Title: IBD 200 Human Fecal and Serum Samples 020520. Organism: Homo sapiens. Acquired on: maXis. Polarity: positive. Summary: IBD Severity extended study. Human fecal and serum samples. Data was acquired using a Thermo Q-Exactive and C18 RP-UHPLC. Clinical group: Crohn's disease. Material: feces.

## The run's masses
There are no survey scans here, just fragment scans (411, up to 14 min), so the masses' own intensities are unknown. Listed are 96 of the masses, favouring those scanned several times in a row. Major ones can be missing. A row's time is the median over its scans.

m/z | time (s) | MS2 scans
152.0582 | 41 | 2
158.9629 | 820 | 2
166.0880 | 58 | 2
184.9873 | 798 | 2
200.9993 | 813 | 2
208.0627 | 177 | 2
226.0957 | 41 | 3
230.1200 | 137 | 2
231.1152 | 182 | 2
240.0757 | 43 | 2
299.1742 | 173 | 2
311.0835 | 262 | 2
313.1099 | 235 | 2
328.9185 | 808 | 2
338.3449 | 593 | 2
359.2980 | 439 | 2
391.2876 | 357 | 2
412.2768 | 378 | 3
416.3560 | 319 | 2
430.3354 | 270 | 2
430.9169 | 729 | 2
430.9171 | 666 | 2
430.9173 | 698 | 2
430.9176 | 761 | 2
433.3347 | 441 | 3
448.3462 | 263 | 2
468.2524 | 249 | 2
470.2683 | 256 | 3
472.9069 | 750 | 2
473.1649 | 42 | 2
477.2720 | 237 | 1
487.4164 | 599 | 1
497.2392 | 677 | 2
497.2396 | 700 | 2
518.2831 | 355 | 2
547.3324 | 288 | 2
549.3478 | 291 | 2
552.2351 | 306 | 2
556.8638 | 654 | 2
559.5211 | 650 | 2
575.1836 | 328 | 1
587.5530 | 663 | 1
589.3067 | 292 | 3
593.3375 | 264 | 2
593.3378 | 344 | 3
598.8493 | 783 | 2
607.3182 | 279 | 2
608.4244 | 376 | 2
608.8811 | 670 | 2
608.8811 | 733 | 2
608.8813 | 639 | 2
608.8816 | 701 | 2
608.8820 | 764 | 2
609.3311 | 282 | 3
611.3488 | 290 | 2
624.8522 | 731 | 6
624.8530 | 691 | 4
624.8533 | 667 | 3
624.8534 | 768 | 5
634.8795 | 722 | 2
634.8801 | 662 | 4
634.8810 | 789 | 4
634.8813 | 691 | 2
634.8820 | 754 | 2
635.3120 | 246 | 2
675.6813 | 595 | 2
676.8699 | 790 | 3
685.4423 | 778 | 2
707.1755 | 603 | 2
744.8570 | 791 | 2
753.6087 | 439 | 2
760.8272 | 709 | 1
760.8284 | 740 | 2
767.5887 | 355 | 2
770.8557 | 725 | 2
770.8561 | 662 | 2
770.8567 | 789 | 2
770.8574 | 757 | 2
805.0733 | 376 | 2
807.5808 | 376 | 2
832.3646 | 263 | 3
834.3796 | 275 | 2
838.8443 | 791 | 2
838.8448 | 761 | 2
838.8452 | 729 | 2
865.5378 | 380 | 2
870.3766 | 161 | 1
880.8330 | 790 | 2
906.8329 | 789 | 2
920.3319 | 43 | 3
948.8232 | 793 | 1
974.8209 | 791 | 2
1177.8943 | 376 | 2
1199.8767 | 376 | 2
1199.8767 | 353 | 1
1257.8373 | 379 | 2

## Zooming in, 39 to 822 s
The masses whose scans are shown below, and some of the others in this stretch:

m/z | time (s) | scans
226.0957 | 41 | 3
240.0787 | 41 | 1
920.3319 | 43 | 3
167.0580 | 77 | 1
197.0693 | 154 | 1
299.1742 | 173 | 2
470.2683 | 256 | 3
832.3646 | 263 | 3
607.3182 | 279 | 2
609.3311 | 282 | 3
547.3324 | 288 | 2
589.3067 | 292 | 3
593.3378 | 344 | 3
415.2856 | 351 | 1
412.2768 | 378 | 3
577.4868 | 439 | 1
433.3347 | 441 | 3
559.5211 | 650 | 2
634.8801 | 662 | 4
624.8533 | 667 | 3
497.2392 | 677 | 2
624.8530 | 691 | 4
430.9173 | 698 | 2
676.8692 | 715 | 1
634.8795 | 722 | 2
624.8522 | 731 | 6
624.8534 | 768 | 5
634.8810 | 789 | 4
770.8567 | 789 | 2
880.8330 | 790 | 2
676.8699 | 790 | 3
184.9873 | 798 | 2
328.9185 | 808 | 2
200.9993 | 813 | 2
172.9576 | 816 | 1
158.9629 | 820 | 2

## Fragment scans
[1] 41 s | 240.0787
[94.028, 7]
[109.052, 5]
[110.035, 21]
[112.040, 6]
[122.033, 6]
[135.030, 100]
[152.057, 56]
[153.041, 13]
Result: Low-mass fragments fit 112.040 C5H6NO2+, 110.035 C4H4N3O+.

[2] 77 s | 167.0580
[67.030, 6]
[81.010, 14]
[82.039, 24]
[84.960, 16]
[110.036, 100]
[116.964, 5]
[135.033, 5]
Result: Fragments: 110.036 C4H4N3O+, 82.039 C3H4N3+. [M+H]+ of C6H6N4O2; best candidate, uncertain: 1-Methylxanthine, Cn1c(=O)[nH]c2nc[nH]c2c1=O. Estimated probability 0.50.
Chance of each structure for C6H6N4O2 [M+H]+:
1-Methylxanthine, Cn1c(=O)[nH]c2nc[nH]c2c1=O, p=0.50
3-imino-5-methylpyrrolo[3,4-c]pyrazole-4,6-diol, Cn1c(O)c2c(c1O)C(=N)N=N2, p=0.10
5-hydroxy-4,7-dihydro-1H-imidazo[4,5-e][1,4]diazepin-8-one, O=C1NC=C(O)Nc2nc[nH]c21, p=0.05
not listed, p=0.35

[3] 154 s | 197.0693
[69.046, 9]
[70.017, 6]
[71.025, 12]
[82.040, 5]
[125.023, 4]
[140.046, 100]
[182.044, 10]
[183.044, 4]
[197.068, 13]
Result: Fragment formulas: 140.046 C5H6N3O2+, 82.040 C3H4N3+, 71.025 C2H3N2O+. [M+H]+ of C7H8N4O3; best candidate, uncertain: 1,7-dimethyluric acid, Cn1c(=O)[nH]c2[nH]c(=O)n(C)c2c1=O. Estimated probability 0.57. Class: Imidazopyrimidines.
Chance of each structure for C7H8N4O3 [M+H]+:
1,7-dimethyluric acid, Cn1c(=O)[nH]c2[nH]c(=O)n(C)c2c1=O, p=0.57
6,8-dihydroxy-3,7-dimethylpurin-2-one, Cn1c(=O)[nH]c(=O)c2c1[nH]c(=O)n2C, p=0.03
not listed, p=0.40

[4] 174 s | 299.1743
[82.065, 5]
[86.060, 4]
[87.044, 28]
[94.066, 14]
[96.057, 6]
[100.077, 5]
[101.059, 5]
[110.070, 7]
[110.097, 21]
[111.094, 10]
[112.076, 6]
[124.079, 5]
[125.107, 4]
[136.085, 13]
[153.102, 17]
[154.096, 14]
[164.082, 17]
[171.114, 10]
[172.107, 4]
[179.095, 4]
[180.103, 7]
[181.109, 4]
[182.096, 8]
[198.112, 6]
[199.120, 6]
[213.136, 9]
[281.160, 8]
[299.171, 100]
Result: Tentative formulas, best first: C13H23N4O4+ 0.52. Top candidate: [M+H]+ of C13H22N4O4. If C13H23N4O4+: peaks explained: 110.097 C7H12N+, 87.044 C4H7O2+.

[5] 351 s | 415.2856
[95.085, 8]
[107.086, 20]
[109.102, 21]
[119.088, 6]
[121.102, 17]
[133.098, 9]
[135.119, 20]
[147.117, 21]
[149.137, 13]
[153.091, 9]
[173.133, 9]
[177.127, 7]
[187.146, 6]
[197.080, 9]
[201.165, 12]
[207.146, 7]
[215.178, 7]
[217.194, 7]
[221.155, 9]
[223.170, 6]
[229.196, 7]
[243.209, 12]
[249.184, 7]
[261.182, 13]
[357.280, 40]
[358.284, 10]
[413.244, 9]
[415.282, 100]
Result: Peaks explained: 357.280 C24H37O2+, 201.165 C15H21+, 147.117 C11H15+, 121.102 C9H13+, 109.102 C8H13+, 107.086 C8H11+. Likely Deoxycholic acid, CC(CCC(=O)O)C1CCC2C3CCC4CC(O)CCC4(C)C3CC(O)C12C or a close isomer (C24H40O4, [M+Na]+). Estimated probability 0.83. Class: Steroids and steroid derivatives.
Chance of each structure for C24H40O4 [M+Na]+:
Deoxycholic acid, CC(CCC(=O)O)C1CCC2C3CCC4CC(O)CCC4(C)C3CC(O)C12C, p=0.48
CC(CCC(=O)O)C1CC(O)C2C3CCC4CC(O)CCC4(C)C3CCC12C, p=0.04
CC(CCC(=O)O)C1CCC2C3CCC4CC(O)CCC4(C)C3C(O)CC12C, p=0.04
ChenoDeoxyCholic acid, CC(CCC(=O)O)C1CCC2C3C(O)CC4CC(O)CCC4(C)C3CCC12C, p=0.04
Isodeoxycholic acid, CC(CCC(=O)O)C1CCC2C3C(O)CC4CCCCC4(C)C3CC(O)C12C, p=0.04
not listed, p=0.36

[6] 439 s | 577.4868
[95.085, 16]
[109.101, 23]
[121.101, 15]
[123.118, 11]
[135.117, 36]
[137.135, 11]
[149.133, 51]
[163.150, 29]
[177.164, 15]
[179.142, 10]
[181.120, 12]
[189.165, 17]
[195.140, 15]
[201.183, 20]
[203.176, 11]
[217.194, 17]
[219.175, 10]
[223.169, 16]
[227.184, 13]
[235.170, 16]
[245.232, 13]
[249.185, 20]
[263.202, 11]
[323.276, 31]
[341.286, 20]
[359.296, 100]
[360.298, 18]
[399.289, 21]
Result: Best ion formula, uncertain: C36H65O5+. This spectrum alone may not be enough to confirm it. Estimated probability 0.57.

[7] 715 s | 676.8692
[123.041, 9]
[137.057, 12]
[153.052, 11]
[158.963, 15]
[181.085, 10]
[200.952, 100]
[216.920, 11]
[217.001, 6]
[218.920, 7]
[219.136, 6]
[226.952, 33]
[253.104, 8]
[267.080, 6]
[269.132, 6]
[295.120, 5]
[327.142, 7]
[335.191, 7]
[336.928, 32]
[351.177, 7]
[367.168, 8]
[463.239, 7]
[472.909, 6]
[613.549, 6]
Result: Reads as inorganic or metal-containing ion. Estimated probability 0.80.

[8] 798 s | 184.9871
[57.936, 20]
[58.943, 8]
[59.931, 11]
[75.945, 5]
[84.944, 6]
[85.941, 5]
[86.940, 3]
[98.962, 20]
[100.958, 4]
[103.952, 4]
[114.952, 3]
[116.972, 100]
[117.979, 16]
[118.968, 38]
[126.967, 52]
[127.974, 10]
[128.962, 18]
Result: Reads as inorganic or metal-containing ion. Estimated probability 0.80.

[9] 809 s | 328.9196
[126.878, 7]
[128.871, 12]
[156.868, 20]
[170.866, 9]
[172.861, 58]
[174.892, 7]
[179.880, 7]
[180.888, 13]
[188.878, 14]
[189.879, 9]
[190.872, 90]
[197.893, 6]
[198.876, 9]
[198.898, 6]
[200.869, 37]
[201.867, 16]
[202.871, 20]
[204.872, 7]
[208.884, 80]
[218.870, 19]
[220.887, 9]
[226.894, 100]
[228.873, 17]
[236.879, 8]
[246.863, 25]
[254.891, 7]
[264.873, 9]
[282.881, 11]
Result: Reads as inorganic or metal-containing ion. Estimated probability 0.80.

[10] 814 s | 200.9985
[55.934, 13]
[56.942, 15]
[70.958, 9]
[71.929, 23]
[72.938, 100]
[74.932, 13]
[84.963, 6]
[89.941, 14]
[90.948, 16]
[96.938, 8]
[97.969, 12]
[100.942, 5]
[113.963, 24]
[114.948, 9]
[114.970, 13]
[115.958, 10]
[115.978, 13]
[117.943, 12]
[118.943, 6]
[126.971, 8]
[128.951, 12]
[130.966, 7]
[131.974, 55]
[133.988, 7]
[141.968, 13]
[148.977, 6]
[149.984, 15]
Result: Reads as inorganic or metal-containing ion. Estimated probability 0.80.

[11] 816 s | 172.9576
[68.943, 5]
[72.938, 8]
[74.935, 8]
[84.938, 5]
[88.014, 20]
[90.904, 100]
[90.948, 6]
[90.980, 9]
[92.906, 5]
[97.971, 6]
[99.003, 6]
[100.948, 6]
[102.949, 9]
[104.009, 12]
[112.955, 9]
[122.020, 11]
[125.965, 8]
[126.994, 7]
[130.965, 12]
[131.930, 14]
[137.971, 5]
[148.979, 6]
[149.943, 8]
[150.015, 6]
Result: Reads as inorganic or metal-containing ion. Estimated probability 0.65.

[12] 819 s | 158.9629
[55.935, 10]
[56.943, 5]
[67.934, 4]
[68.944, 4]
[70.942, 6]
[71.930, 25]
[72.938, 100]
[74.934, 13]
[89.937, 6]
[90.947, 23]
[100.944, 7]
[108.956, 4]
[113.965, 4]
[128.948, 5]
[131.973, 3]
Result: Reads as salt cluster ion. Estimated probability 0.80.

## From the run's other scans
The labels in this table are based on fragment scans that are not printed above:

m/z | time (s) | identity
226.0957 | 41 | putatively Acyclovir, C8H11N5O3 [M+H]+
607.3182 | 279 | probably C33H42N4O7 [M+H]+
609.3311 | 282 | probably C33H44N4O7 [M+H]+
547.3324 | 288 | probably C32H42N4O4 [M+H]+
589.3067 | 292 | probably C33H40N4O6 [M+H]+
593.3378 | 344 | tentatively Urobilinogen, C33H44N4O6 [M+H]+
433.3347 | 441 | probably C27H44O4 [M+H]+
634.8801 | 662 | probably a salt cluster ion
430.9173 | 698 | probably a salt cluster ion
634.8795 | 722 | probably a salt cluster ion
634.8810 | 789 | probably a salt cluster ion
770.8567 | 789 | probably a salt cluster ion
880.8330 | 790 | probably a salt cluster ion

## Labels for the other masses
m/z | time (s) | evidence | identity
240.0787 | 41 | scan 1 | not assigned
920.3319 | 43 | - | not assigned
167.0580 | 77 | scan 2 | tentatively 1-Methylxanthine, C6H6N4O2 [M+H]+
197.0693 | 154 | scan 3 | tentatively 1,7-dimethyluric acid, C7H8N4O3 [M+H]+
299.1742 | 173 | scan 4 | not assigned
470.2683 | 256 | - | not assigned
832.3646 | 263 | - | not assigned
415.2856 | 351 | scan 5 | likely Deoxycholic acid or an isomer, C24H40O4 [M+Na]+
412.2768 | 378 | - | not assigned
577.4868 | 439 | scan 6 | tentatively C36H65O5+
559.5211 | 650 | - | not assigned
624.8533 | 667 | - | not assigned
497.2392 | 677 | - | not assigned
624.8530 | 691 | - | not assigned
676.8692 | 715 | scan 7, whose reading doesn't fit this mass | not assigned
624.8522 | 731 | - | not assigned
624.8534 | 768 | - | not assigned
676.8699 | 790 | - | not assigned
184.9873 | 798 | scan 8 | probably an inorganic or metal-containing ion
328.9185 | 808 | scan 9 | probably an inorganic or metal-containing ion
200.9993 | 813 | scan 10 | probably an inorganic or metal-containing ion
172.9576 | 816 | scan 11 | probably an inorganic or metal-containing ion
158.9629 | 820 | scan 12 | probably a salt cluster ion